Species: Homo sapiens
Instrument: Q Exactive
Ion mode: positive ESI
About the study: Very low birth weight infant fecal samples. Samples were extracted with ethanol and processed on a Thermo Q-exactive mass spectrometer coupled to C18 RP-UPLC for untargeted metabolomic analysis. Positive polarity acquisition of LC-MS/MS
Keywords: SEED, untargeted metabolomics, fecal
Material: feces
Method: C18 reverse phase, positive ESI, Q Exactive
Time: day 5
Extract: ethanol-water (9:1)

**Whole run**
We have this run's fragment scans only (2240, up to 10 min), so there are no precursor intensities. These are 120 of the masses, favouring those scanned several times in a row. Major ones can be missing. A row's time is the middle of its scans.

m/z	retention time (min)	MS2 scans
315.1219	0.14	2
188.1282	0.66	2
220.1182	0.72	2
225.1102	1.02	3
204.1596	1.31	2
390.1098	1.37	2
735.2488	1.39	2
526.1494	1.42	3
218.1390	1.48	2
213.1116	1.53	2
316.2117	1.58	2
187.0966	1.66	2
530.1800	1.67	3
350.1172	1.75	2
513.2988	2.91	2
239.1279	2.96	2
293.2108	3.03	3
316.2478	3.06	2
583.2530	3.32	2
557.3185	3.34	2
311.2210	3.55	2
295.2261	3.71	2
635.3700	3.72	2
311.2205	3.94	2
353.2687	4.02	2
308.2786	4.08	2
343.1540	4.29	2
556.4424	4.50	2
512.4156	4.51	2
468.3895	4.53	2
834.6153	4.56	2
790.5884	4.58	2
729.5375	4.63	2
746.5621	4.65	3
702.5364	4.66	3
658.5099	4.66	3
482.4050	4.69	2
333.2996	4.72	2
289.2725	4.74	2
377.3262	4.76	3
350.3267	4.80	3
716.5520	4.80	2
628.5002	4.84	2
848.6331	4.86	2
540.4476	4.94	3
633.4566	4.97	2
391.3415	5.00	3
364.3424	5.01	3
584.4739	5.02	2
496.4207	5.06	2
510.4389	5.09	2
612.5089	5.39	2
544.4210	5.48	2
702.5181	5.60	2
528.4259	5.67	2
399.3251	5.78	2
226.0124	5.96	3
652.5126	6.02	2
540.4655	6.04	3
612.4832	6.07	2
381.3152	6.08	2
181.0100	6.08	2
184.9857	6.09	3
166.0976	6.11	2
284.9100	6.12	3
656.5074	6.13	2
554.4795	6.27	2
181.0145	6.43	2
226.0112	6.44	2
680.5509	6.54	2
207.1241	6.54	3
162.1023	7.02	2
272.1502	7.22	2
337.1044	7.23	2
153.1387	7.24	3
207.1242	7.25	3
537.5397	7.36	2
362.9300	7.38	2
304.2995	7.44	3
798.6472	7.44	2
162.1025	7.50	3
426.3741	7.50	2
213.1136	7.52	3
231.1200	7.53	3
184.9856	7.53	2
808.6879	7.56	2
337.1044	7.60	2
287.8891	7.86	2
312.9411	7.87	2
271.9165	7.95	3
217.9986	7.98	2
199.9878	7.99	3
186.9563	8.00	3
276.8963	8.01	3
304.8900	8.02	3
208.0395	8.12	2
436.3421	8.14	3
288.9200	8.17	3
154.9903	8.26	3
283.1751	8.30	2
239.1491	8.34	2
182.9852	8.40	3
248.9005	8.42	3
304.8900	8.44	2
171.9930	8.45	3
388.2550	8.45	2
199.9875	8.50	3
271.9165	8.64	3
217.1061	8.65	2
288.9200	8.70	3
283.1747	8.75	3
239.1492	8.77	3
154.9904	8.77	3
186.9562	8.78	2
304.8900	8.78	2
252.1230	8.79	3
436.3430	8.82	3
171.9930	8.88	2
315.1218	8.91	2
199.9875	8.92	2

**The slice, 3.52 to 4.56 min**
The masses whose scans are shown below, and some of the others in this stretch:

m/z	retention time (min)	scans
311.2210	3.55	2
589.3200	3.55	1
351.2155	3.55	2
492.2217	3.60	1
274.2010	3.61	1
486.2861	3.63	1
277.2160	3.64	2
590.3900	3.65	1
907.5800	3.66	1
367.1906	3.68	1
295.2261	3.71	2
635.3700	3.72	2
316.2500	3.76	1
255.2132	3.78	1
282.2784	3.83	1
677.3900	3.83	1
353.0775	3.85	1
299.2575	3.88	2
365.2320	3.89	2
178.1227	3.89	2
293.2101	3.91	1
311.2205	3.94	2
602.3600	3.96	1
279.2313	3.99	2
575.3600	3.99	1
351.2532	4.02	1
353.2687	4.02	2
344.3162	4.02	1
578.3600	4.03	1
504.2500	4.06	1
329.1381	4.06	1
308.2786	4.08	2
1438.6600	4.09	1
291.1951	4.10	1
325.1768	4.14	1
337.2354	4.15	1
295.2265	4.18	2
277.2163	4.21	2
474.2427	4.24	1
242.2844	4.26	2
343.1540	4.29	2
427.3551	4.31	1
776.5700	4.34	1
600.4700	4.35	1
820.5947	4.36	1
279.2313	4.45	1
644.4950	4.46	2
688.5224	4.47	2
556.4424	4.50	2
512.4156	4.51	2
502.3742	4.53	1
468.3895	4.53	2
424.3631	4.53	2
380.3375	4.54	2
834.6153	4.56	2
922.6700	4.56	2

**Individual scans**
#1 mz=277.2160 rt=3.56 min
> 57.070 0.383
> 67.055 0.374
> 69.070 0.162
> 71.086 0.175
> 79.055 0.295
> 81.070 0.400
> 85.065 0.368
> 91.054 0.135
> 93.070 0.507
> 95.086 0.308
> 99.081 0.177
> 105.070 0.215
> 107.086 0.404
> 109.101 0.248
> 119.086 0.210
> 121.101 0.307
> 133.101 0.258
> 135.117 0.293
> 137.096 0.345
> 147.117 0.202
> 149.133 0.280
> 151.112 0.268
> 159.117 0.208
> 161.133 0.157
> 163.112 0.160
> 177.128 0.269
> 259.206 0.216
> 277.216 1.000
Ion formula C18H29O2+; adduct and structure open.
Peak assignments:
- m/z 277.216 precursor
- m/z 259.206 C18H27O+
- m/z 177.128 C12H17O+
- m/z 163.112 C11H15O+
- m/z 161.133 C12H17+
- m/z 159.117 C12H15+
- m/z 151.112 C10H15O+
- m/z 149.133 C11H17+
- m/z 147.117 C11H15+
- m/z 137.096 C9H13O+
- m/z 135.117 C10H15+
- m/z 133.101 C10H13+
- m/z 121.101 C9H13+
- m/z 119.086 C9H11+
- m/z 109.101 C8H13+
- m/z 107.086 C8H11+
- m/z 105.070 C8H9+
- m/z 99.081 C6H11O+
- m/z 95.086 C7H11+
- m/z 93.070 C7H9+
- m/z 91.054 C7H7+
- m/z 85.065 C5H9O+
- m/z 81.070 C6H9+
- m/z 79.055 C6H7+
- m/z 71.086 C5H11+
- m/z 69.070 C5H9+
- m/z 67.055 C5H7+
- m/z 57.070 C4H9+

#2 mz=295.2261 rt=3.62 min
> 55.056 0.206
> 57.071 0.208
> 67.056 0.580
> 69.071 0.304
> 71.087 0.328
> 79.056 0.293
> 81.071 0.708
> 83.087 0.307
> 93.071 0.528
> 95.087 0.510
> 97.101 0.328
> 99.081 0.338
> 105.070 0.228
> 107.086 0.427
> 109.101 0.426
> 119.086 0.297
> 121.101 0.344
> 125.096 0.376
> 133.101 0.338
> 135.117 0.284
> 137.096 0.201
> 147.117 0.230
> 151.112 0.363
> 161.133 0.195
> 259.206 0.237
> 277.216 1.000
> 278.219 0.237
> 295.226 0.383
Ion formula C18H31O3+; adduct and structure open.
Peak assignments:
- m/z 295.226 precursor
- m/z 277.216 C18H29O2+
- m/z 259.206 C18H27O+
- m/z 161.133 C12H17+
- m/z 151.112 C10H15O+
- m/z 147.117 C11H15+
- m/z 137.096 C9H13O+
- m/z 135.117 C10H15+
- m/z 133.101 C10H13+
- m/z 125.096 C8H13O+
- m/z 121.101 C9H13+
- m/z 119.086 C9H11+
- m/z 109.101 C8H13+
- m/z 107.086 C8H11+
- m/z 105.070 C8H9+
- m/z 99.081 C6H11O+
- m/z 97.101 C7H13+

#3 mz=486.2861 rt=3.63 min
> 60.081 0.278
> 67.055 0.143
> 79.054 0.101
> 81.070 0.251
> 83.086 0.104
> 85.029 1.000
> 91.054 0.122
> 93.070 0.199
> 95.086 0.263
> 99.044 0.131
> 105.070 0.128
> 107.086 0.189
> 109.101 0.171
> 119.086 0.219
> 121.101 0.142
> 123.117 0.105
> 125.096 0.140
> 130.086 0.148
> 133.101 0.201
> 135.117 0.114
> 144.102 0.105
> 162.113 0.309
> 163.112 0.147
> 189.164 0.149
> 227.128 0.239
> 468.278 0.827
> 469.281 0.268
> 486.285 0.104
Low-mass fragments fit 163.112 C11H15O+, 162.113 C7H16NO3+, 144.102 C7H14NO2+, 135.117 C10H15+, 133.101 C10H13+, 130.086 C6H12NO2+, 125.096 C8H13O+, 123.117 C9H15+, 121.101 C9H13+, 119.086 C9H11+, 109.101 C8H13+, 107.086 C8H11+, 105.070 C8H9+, 99.044 C5H7O2+, 95.086 C7H11+, 93.070 C7H9+, 91.054 C7H7+, 85.029 C4H5O2+, 83.086 C6H11+, 81.070 C6H9+, 79.054 C6H7+, 67.055 C5H7+, 60.081 C3H10N+. Candidate ion formulas, none certain: C25H44NO6S+ 0.24. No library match.

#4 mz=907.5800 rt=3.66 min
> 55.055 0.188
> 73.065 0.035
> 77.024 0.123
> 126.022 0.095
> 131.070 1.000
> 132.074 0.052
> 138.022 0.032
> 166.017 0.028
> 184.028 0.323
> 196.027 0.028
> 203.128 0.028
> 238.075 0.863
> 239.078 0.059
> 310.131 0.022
Low-mass fragments fit 131.070 C6H11O3+, 77.024 C2H5O3+, 55.055 C4H7+. No confident formula. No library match.

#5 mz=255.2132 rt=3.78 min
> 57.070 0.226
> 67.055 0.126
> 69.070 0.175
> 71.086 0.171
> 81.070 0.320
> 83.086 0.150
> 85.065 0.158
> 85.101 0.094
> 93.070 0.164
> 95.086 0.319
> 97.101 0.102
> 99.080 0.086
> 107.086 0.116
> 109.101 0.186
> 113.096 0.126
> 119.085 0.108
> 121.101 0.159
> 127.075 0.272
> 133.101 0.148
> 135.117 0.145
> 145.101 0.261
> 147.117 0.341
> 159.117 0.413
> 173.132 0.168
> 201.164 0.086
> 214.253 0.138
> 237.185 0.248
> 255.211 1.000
Low-mass fragments fit 109.101 C8H13+, 97.101 C7H13+, 95.086 C7H11+, 85.101 C6H13+, 83.086 C6H11+, 81.070 C6H9+, 71.086 C5H11+, 69.070 C5H9+, 67.055 C5H7+, 57.070 C4H9+. No confident formula. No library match.

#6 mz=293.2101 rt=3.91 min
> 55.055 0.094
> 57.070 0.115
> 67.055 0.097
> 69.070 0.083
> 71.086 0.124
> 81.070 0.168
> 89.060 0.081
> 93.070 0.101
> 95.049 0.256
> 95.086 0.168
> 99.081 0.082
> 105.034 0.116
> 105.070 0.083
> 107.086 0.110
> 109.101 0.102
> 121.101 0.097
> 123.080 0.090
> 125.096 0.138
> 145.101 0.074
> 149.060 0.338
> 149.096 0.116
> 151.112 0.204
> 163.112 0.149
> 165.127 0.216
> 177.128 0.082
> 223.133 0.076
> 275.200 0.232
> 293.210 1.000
Ion formula C18H29O3+; adduct and structure open.
Peak assignments:
- m/z 293.210 precursor
- m/z 275.200 C18H27O2+
- m/z 223.133 C13H19O3+
- m/z 177.128 C12H17O+
- m/z 165.127 C11H17O+
- m/z 163.112 C11H15O+
- m/z 151.112 C10H15O+
- m/z 149.096 C10H13O+
- m/z 149.060 C9H9O2+
- m/z 145.101 C11H13+
- m/z 125.096 C8H13O+
- m/z 123.080 C8H11O+
- m/z 121.101 C9H13+
- m/z 109.101 C8H13+
- m/z 107.086 C8H11+
- m/z 105.070 C8H9+
- m/z 105.034 C7H5O+
- m/z 99.081 C6H11O+
- m/z 95.086 C7H11+
- m/z 95.049 C6H7O+
- m/z 93.070 C7H9+
- m/z 81.070 C6H9+
- m/z 71.086 C5H11+
- m/z 69.070 C5H9+
- m/z 67.055 C5H7+
- m/z 57.070 C4H9+
- m/z 55.055 C4H7+

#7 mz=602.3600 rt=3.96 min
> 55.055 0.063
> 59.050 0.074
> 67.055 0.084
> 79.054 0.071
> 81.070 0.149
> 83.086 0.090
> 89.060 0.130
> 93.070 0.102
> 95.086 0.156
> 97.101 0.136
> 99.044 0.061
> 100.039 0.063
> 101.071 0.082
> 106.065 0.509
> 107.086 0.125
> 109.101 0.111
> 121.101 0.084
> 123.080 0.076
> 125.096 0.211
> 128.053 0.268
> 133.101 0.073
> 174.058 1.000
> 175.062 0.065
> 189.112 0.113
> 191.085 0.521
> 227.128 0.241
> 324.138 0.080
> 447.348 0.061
Low-mass fragments fit 133.101 C10H13+, 125.096 C8H13O+, 123.080 C8H11O+, 121.101 C9H13+, 109.101 C8H13+, 107.086 C8H11+, 106.065 C7H8N+, 101.071 C4H9N2O+, 100.039 C4H6NO2+, 99.044 C5H7O2+, 97.101 C7H13+, 95.086 C7H11+, 93.070 C7H9+, 89.060 C4H9O2+, 83.086 C6H11+, 81.070 C6H9+, 79.054 C6H7+, 67.055 C5H7+, 59.050 C3H7O+, 55.055 C4H7+. Candidate ion formulas, none certain: C27H56NO11S+ 0.13. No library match.

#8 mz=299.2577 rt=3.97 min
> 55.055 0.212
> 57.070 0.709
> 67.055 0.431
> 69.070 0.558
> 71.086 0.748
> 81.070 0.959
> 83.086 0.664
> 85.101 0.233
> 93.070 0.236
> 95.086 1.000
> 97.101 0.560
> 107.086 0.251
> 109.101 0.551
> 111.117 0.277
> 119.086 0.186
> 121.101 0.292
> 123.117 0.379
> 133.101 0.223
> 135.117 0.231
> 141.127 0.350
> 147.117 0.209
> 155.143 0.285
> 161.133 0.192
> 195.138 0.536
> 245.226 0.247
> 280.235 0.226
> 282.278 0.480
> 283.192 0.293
Ion formula C18H35O3+; adduct and structure open. Class: Fatty Acyls.
Peak assignments:
- m/z 245.226 C18H29+
- m/z 161.133 C12H17+
- m/z 155.143 C10H19O+
- m/z 147.117 C11H15+
- m/z 141.127 C9H17O+
- m/z 135.117 C10H15+
- m/z 133.101 C10H13+
- m/z 123.117 C9H15+
- m/z 121.101 C9H13+
- m/z 119.086 C9H11+
- m/z 111.117 C8H15+
- m/z 109.101 C8H13+
- m/z 107.086 C8H11+
- m/z 97.101 C7H13+
- m/z 95.086 C7H11+
- m/z 93.070 C7H9+
- m/z 85.101 C6H13+
- m/z 83.086 C6H11+
- m/z 81.070 C6H9+
- m/z 71.086 C5H11+
- m/z 69.070 C5H9+
- m/z 67.055 C5H7+
- m/z 57.070 C4H9+
- m/z 55.055 C4H7+

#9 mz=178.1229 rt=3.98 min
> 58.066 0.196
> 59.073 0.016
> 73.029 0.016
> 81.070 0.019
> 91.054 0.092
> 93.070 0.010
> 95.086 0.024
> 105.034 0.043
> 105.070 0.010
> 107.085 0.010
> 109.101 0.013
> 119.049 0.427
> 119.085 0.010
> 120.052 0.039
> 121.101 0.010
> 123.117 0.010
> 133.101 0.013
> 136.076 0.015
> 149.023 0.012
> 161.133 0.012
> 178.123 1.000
Ion formula C11H16NO+; adduct and structure open.
Ranked candidates for C11H16NO [M]+:
- (2-formylphenyl)methyl-trimethylazanium, C[N+](C)(C)Cc1ccccc1C=O 16%
- trimethyl(phenacyl)azanium, C[N+](C)(C)CC(=O)c1ccccc1 9%
- (3-formylphenyl)methyl-trimethylazanium, C[N+](C)(C)Cc1cccc(C=O)c1 6%
- something else 69%
Peak assignments:
- m/z 178.123 precursor
- m/z 119.049 C8H7O+
- m/z 105.034 C7H5O+
- m/z 95.086 C7H11+
- m/z 91.054 C7H7+
- m/z 81.070 C6H9+
- m/z 58.066 C3H8N+

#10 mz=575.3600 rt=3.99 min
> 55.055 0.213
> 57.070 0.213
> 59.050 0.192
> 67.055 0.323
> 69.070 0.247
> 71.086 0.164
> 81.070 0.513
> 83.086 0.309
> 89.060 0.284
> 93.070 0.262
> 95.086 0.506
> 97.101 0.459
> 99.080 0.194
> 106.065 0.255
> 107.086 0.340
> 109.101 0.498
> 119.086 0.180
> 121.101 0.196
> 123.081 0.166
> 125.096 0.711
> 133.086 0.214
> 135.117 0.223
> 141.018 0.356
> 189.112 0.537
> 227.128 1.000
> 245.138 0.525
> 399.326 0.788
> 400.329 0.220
Low-mass fragments fit 135.117 C10H15+, 133.086 C6H13O3+, 125.096 C8H13O+, 123.081 C8H11O+, 121.101 C9H13+, 119.086 C9H11+, 109.101 C8H13+, 107.086 C8H11+, 106.065 C7H8N+, 99.080 C6H11O+, 97.101 C7H13+, 95.086 C7H11+, 93.070 C7H9+, 89.060 C4H9O2+, 83.086 C6H11+, 81.070 C6H9+, 71.086 C5H11+, 69.070 C5H9+, 67.055 C5H7+, 59.050 C3H7O+, 57.070 C4H9+, 55.055 C4H7+. No confident formula. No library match.

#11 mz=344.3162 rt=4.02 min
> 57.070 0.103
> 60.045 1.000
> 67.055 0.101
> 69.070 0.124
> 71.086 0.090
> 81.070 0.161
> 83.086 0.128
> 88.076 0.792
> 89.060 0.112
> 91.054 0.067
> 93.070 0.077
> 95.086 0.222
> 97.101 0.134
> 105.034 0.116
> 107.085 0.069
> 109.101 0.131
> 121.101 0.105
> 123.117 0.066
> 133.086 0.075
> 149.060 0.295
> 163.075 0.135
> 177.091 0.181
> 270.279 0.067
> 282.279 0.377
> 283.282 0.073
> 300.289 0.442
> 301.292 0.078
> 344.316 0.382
Ion formula C20H42NO3+; adduct and structure open.
Ranked candidates for C20H41NO3 [M+H]+:
- 4-(hydroxymethyl)-2-methyl-6-tetradecyl-1,3-oxazinan-5-ol, CCCCCCCCCCCCCCC1OC(C)NC(CO)C1O 39%
- something else 61%
Peak assignments:
- m/z 344.316 precursor
- m/z 300.289 C18H38NO2+
- m/z 282.279 C18H36NO+
- m/z 270.279 C17H36NO+
- m/z 123.117 C9H15+
- m/z 121.101 C9H13+
- m/z 109.101 C8H13+
- m/z 107.085 C8H11+
- m/z 97.101 C7H13+
- m/z 95.086 C7H11+
- m/z 93.070 C7H9+
- m/z 91.054 C7H7+
- m/z 88.076 C4H10NO+
- m/z 83.086 C6H11+
- m/z 81.070 C6H9+
- m/z 71.086 C5H11+
- m/z 69.070 C5H9+
- m/z 67.055 C5H7+
- m/z 60.045 C2H6NO+
- m/z 57.070 C4H9+

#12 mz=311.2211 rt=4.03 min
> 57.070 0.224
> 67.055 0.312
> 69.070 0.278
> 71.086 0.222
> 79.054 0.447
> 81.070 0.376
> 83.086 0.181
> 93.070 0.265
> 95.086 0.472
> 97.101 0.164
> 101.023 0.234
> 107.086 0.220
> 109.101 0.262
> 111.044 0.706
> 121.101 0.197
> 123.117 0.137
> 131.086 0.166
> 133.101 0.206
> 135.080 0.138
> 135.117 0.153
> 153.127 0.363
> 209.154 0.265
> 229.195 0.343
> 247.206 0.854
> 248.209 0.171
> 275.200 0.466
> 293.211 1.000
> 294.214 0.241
Ion formula C18H31O4+; adduct and structure open.
Peak assignments:
- m/z 293.211 C18H29O3+
- m/z 275.200 C18H27O2+
- m/z 247.206 C17H27O+
- m/z 229.195 C17H25+
- m/z 209.154 C13H21O2+
- m/z 153.127 C10H17O+
- m/z 135.117 C10H15+
- m/z 135.080 C9H11O+
- m/z 133.101 C10H13+
- m/z 131.086 C10H11+
- m/z 123.117 C9H15+
- m/z 121.101 C9H13+
- m/z 111.044 C6H7O2+
- m/z 109.101 C8H13+
- m/z 107.086 C8H11+
- m/z 101.023 C4H5O3+
- m/z 97.101 C7H13+
- m/z 95.086 C7H11+
- m/z 93.070 C7H9+
- m/z 83.086 C6H11+
- m/z 81.070 C6H9+
- m/z 79.054 C6H7+
- m/z 71.086 C5H11+
- m/z 69.070 C5H9+
- m/z 67.055 C5H7+
- m/z 57.070 C4H9+

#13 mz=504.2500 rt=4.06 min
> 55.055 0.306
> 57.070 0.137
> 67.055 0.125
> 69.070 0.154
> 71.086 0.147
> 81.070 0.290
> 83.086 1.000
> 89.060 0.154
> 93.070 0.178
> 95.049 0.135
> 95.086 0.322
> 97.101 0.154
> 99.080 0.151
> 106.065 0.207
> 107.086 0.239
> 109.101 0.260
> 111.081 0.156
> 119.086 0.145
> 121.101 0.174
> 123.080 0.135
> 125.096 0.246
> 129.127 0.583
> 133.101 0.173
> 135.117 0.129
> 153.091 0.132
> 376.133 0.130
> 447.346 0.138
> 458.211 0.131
Low-mass fragments fit 135.117 C10H15+, 133.101 C10H13+, 121.101 C9H13+, 119.086 C9H11+, 111.081 C7H11O+, 109.101 C8H13+, 107.086 C8H11+, 106.065 C7H8N+, 99.080 C6H11O+, 97.101 C7H13+, 95.086 C7H11+, 95.049 C6H7O+, 93.070 C7H9+, 89.060 C4H9O2+, 83.086 C6H11+, 81.070 C6H9+, 71.086 C5H11+, 69.070 C5H9+, 67.055 C5H7+, 57.070 C4H9+, 55.055 C4H7+. Candidate ion formulas, none certain: C27H39NO6P+ 0.11. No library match.

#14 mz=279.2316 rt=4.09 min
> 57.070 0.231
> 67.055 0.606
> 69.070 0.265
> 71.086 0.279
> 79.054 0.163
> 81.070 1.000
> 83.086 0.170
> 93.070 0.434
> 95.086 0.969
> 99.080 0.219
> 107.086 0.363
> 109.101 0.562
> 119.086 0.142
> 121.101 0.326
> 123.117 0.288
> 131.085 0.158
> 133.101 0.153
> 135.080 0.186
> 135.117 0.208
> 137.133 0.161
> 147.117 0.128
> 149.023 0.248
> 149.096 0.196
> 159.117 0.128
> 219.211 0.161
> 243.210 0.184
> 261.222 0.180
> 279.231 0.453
Ion formula C18H31O2+; adduct and structure open. Class: Fatty Acyls.
Peak assignments:
- m/z 279.231 precursor
- m/z 261.222 C18H29O+
- m/z 243.210 C18H27+
- m/z 219.211 C16H27+
- m/z 149.096 C10H13O+
- m/z 147.117 C11H15+
- m/z 137.133 C10H17+
- m/z 135.117 C10H15+
- m/z 135.080 C9H11O+
- m/z 133.101 C10H13+
- m/z 131.085 C10H11+
- m/z 123.117 C9H15+
- m/z 121.101 C9H13+
- m/z 119.086 C9H11+
- m/z 109.101 C8H13+
- m/z 107.086 C8H11+
- m/z 99.080 C6H11O+
- m/z 95.086 C7H11+
- m/z 93.070 C7H9+
- m/z 83.086 C6H11+
- m/z 81.070 C6H9+
- m/z 79.054 C6H7+
- m/z 71.086 C5H11+
- m/z 69.070 C5H9+
- m/z 67.055 C5H7+
- m/z 57.070 C4H9+

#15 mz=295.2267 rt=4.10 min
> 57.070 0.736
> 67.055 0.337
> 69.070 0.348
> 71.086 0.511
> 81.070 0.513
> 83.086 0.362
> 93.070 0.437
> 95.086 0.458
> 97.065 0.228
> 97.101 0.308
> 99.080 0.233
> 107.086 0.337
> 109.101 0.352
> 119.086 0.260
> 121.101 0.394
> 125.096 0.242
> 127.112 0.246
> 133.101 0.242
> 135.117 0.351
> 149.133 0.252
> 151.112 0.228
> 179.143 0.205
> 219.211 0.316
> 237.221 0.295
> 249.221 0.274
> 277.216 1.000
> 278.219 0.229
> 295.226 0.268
Ion formula C18H31O3+; adduct and structure open.
Peak assignments:
- m/z 295.226 precursor
- m/z 277.216 C18H29O2+
- m/z 249.221 C17H29O+
- m/z 237.221 C16H29O+
- m/z 219.211 C16H27+
- m/z 179.143 C12H19O+
- m/z 151.112 C10H15O+
- m/z 149.133 C11H17+
- m/z 135.117 C10H15+
- m/z 133.101 C10H13+
- m/z 127.112 C8H15O+
- m/z 125.096 C8H13O+
- m/z 121.101 C9H13+
- m/z 119.086 C9H11+
- m/z 109.101 C8H13+
- m/z 107.086 C8H11+
- m/z 99.080 C6H11O+
- m/z 97.101 C7H13+
- m/z 97.065 C6H9O+
- m/z 95.086 C7H11+
- m/z 93.070 C7H9+
- m/z 83.086 C6H11+
- m/z 81.070 C6H9+
- m/z 71.086 C5H11+
- m/z 69.070 C5H9+
- m/z 67.055 C5H7+
- m/z 57.070 C4H9+

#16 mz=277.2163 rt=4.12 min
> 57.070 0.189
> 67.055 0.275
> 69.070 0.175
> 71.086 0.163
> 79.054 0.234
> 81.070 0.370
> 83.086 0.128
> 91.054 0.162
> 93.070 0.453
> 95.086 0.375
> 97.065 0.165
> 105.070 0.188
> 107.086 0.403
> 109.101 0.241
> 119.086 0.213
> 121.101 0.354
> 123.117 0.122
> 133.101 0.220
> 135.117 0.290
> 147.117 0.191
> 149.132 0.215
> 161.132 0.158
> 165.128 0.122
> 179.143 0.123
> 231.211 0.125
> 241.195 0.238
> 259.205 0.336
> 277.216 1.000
Ion formula C18H29O2+; adduct and structure open.
Peak assignments:
- m/z 277.216 precursor
- m/z 259.205 C18H27O+
- m/z 241.195 C18H25+
- m/z 231.211 C17H27+
- m/z 179.143 C12H19O+
- m/z 165.128 C11H17O+
- m/z 161.132 C12H17+
- m/z 149.132 C11H17+
- m/z 147.117 C11H15+
- m/z 135.117 C10H15+
- m/z 133.101 C10H13+
- m/z 123.117 C9H15+
- m/z 121.101 C9H13+
- m/z 119.086 C9H11+
- m/z 109.101 C8H13+
- m/z 107.086 C8H11+
- m/z 105.070 C8H9+
- m/z 97.065 C6H9O+
- m/z 95.086 C7H11+
- m/z 93.070 C7H9+
- m/z 91.054 C7H7+
- m/z 83.086 C6H11+
- m/z 81.070 C6H9+
- m/z 79.054 C6H7+
- m/z 71.086 C5H11+
- m/z 69.070 C5H9+
- m/z 67.055 C5H7+
- m/z 57.070 C4H9+

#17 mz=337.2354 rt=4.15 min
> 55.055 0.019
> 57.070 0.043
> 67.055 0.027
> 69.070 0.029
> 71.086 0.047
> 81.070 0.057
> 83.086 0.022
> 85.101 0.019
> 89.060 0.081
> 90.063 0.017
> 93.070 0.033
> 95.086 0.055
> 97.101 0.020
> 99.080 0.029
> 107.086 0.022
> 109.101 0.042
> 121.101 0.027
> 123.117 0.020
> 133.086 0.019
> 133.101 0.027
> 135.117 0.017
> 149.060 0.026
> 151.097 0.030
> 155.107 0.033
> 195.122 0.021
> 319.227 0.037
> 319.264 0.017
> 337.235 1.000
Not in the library, but it fragments like FA 18:3;O offset by +42.0106 = +C2H2O. Ion C20H33O4+, neutral C20H32O4. The scaffold is a hypothesis.
Peak assignments:
- m/z 337.235 precursor
- m/z 319.227 C20H31O3+
- m/z 155.107 C9H15O2+
- m/z 149.060 C9H9O2+
- m/z 135.117 C10H15+
- m/z 133.101 C10H13+
- m/z 123.117 C9H15+
- m/z 121.101 C9H13+
- m/z 109.101 C8H13+
- m/z 107.086 C8H11+
- m/z 99.080 C6H11O+
- m/z 97.101 C7H13+
- m/z 95.086 C7H11+
- m/z 93.070 C7H9+
- m/z 85.101 C6H13+
- m/z 83.086 C6H11+
- m/z 81.070 C6H9+
- m/z 71.086 C5H11+
- m/z 69.070 C5H9+
- m/z 67.055 C5H7+
- m/z 57.070 C4H9+
- m/z 55.055 C4H7+

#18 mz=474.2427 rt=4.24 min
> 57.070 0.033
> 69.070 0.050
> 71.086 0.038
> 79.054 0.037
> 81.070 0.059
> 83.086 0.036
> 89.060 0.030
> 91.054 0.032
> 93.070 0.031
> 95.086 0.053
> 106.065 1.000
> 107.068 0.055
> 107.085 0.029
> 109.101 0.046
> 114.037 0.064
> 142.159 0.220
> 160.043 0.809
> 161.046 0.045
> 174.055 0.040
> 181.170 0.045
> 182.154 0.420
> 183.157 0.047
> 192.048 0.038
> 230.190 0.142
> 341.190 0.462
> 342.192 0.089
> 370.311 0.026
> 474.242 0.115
Low-mass fragments fit 142.159 C9H20N+, 106.065 C7H8N+, 95.086 C7H11+, 81.070 C6H9+. Candidate ion formulas, none certain: C25H36N3O4S+ 0.26. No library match.

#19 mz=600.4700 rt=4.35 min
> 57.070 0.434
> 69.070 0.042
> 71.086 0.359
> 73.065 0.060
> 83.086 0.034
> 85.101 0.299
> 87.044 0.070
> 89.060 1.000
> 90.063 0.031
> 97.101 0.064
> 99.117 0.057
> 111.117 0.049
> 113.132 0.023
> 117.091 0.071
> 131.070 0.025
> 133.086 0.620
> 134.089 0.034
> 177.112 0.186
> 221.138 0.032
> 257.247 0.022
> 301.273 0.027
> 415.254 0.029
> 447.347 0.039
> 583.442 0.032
[M+NH4]+, C30H62O10, CCCCCCCCCCCCOCCOCCOCCOCCOCCOCCOCCOCCOCCO, Polidocanol [level 2] The spectrum does not place double bonds or branches. (Organooxygen compounds).
Peak assignments:
- m/z 583.442 C30H63O10+
- m/z 415.254 C18H39O10+
- m/z 301.273 C18H37O3+
- m/z 257.247 C16H33O2+
- m/z 221.138 C10H21O5+
- m/z 177.112 C8H17O4+
- m/z 133.086 C6H13O3+
- m/z 131.070 C6H11O3+
- m/z 117.091 C6H13O2+
- m/z 113.132 C8H17+
- m/z 111.117 C8H15+
- m/z 99.117 C7H15+
- m/z 97.101 C7H13+
- m/z 89.060 C4H9O2+
- m/z 87.044 C4H7O2+
- m/z 85.101 C6H13+
- m/z 83.086 C6H11+
- m/z 73.065 C4H9O+
- m/z 71.086 C5H11+
- m/z 69.070 C5H9+
- m/z 57.070 C4H9+

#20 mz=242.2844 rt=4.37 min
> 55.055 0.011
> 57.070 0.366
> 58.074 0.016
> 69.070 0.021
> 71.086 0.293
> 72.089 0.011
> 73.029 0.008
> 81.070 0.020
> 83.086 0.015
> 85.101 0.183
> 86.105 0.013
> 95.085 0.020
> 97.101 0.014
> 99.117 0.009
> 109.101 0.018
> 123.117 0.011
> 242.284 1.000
Ion formula C16H36N+; adduct and structure open.
Peak assignments:
- m/z 242.284 precursor
- m/z 85.101 C6H13+
- m/z 83.086 C6H11+
- m/z 71.086 C5H11+
- m/z 69.070 C5H9+
- m/z 57.070 C4H9+

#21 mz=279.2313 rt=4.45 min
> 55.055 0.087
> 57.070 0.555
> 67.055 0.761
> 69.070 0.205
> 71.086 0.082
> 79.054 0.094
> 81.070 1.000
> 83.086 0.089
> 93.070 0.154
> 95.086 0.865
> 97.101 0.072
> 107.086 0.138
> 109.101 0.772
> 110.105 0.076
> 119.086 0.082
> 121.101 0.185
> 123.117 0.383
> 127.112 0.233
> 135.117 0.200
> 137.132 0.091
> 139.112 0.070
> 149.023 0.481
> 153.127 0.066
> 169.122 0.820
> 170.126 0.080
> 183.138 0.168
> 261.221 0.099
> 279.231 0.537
Ion formula C18H31O2+; adduct and structure open.
Peak assignments:
- m/z 279.231 precursor
- m/z 261.221 C18H29O+
- m/z 183.138 C11H19O2+
- m/z 169.122 C10H17O2+
- m/z 153.127 C10H17O+
- m/z 139.112 C9H15O+
- m/z 137.132 C10H17+
- m/z 135.117 C10H15+
- m/z 127.112 C8H15O+
- m/z 123.117 C9H15+
- m/z 121.101 C9H13+
- m/z 119.086 C9H11+
- m/z 109.101 C8H13+
- m/z 107.086 C8H11+
- m/z 97.101 C7H13+
- m/z 95.086 C7H11+
- m/z 93.070 C7H9+
- m/z 83.086 C6H11+
- m/z 81.070 C6H9+
- m/z 79.054 C6H7+
- m/z 71.086 C5H11+
- m/z 69.070 C5H9+
- m/z 67.055 C5H7+
- m/z 57.070 C4H9+
- m/z 55.055 C4H7+

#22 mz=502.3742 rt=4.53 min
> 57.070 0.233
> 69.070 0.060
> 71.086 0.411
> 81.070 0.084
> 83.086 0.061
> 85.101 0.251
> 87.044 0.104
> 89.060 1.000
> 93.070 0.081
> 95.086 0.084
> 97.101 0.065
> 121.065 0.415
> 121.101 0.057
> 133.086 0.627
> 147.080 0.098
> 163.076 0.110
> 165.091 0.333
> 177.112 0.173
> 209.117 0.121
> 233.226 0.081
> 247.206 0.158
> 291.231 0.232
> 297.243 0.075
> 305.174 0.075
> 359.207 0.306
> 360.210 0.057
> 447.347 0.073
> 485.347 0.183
Ion formula C27H52NO7+; adduct and structure open.
Peak assignments:
- m/z 485.347 C27H49O7+
- m/z 359.207 C18H31O7+
- m/z 297.243 C18H33O3+
- m/z 247.206 C17H27O+
- m/z 233.226 C17H29+
- m/z 209.117 C12H17O3+
- m/z 165.091 C10H13O2+
- m/z 163.076 C10H11O2+
- m/z 147.080 C10H11O+
- m/z 121.101 C9H13+
- m/z 121.065 C8H9O+
- m/z 97.101 C7H13+
- m/z 95.086 C7H11+
- m/z 93.070 C7H9+
- m/z 87.044 C4H7O2+
- m/z 85.101 C6H13+
- m/z 83.086 C6H11+
- m/z 81.070 C6H9+
- m/z 71.086 C5H11+
- m/z 69.070 C5H9+
- m/z 57.070 C4H9+

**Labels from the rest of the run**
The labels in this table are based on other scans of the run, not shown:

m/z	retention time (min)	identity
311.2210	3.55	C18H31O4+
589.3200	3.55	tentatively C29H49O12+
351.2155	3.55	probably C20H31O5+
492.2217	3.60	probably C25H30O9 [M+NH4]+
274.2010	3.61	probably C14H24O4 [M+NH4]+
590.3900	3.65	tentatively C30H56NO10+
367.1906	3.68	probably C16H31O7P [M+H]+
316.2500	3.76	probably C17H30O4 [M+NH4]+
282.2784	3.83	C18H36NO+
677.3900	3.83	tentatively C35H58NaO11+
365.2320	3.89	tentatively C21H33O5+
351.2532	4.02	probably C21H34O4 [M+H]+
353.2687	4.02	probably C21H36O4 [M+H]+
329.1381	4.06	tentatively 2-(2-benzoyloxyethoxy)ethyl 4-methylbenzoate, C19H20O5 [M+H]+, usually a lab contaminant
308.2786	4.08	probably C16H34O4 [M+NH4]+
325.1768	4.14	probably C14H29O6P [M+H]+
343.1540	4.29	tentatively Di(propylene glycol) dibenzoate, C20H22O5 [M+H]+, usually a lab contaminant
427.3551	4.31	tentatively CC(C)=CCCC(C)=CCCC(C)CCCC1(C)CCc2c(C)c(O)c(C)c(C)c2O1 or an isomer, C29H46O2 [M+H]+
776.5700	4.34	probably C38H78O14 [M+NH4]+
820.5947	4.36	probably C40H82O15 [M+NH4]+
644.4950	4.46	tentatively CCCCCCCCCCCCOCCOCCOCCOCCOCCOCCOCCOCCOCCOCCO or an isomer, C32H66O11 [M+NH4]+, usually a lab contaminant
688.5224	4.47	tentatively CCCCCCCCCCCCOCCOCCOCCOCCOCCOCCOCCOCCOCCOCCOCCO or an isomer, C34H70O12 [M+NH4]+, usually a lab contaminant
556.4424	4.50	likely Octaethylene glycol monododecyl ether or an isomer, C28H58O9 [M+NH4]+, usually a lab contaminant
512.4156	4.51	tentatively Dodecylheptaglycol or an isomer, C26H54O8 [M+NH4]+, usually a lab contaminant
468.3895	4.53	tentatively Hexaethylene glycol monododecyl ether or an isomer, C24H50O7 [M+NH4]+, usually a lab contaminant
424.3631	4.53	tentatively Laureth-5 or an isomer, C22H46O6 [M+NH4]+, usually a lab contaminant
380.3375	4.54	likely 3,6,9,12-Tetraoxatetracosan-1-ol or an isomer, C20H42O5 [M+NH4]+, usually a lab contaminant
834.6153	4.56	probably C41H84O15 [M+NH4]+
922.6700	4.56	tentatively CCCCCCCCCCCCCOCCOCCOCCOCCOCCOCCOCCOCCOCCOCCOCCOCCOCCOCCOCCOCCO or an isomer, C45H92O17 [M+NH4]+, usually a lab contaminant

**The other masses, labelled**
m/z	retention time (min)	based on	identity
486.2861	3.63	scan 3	unknown
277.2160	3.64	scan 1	C18H29O2+
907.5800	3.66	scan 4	unknown
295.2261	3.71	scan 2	C18H31O3+
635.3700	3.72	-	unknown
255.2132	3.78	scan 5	unknown
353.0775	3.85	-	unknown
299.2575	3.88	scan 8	C18H35O3+
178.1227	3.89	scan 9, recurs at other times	C11H16NO+ (perhaps background, or a peak's tail)
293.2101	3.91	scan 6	C18H29O3+
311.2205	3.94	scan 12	C18H31O4+
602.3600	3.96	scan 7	unknown
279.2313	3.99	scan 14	C18H31O2+
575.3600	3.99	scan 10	unknown
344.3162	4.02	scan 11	C20H42NO3+
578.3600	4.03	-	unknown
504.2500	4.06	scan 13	unknown
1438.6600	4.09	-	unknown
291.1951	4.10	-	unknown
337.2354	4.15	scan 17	C20H33O4+
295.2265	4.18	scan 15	C18H31O3+
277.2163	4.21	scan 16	C18H29O2+
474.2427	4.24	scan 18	unknown
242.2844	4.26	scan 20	C16H36N+
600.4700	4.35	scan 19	putatively Polidocanol or an isomer, C30H62O10 [M+NH4]+, usually a lab contaminant
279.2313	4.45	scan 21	C18H31O2+
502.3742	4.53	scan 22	C27H52NO7+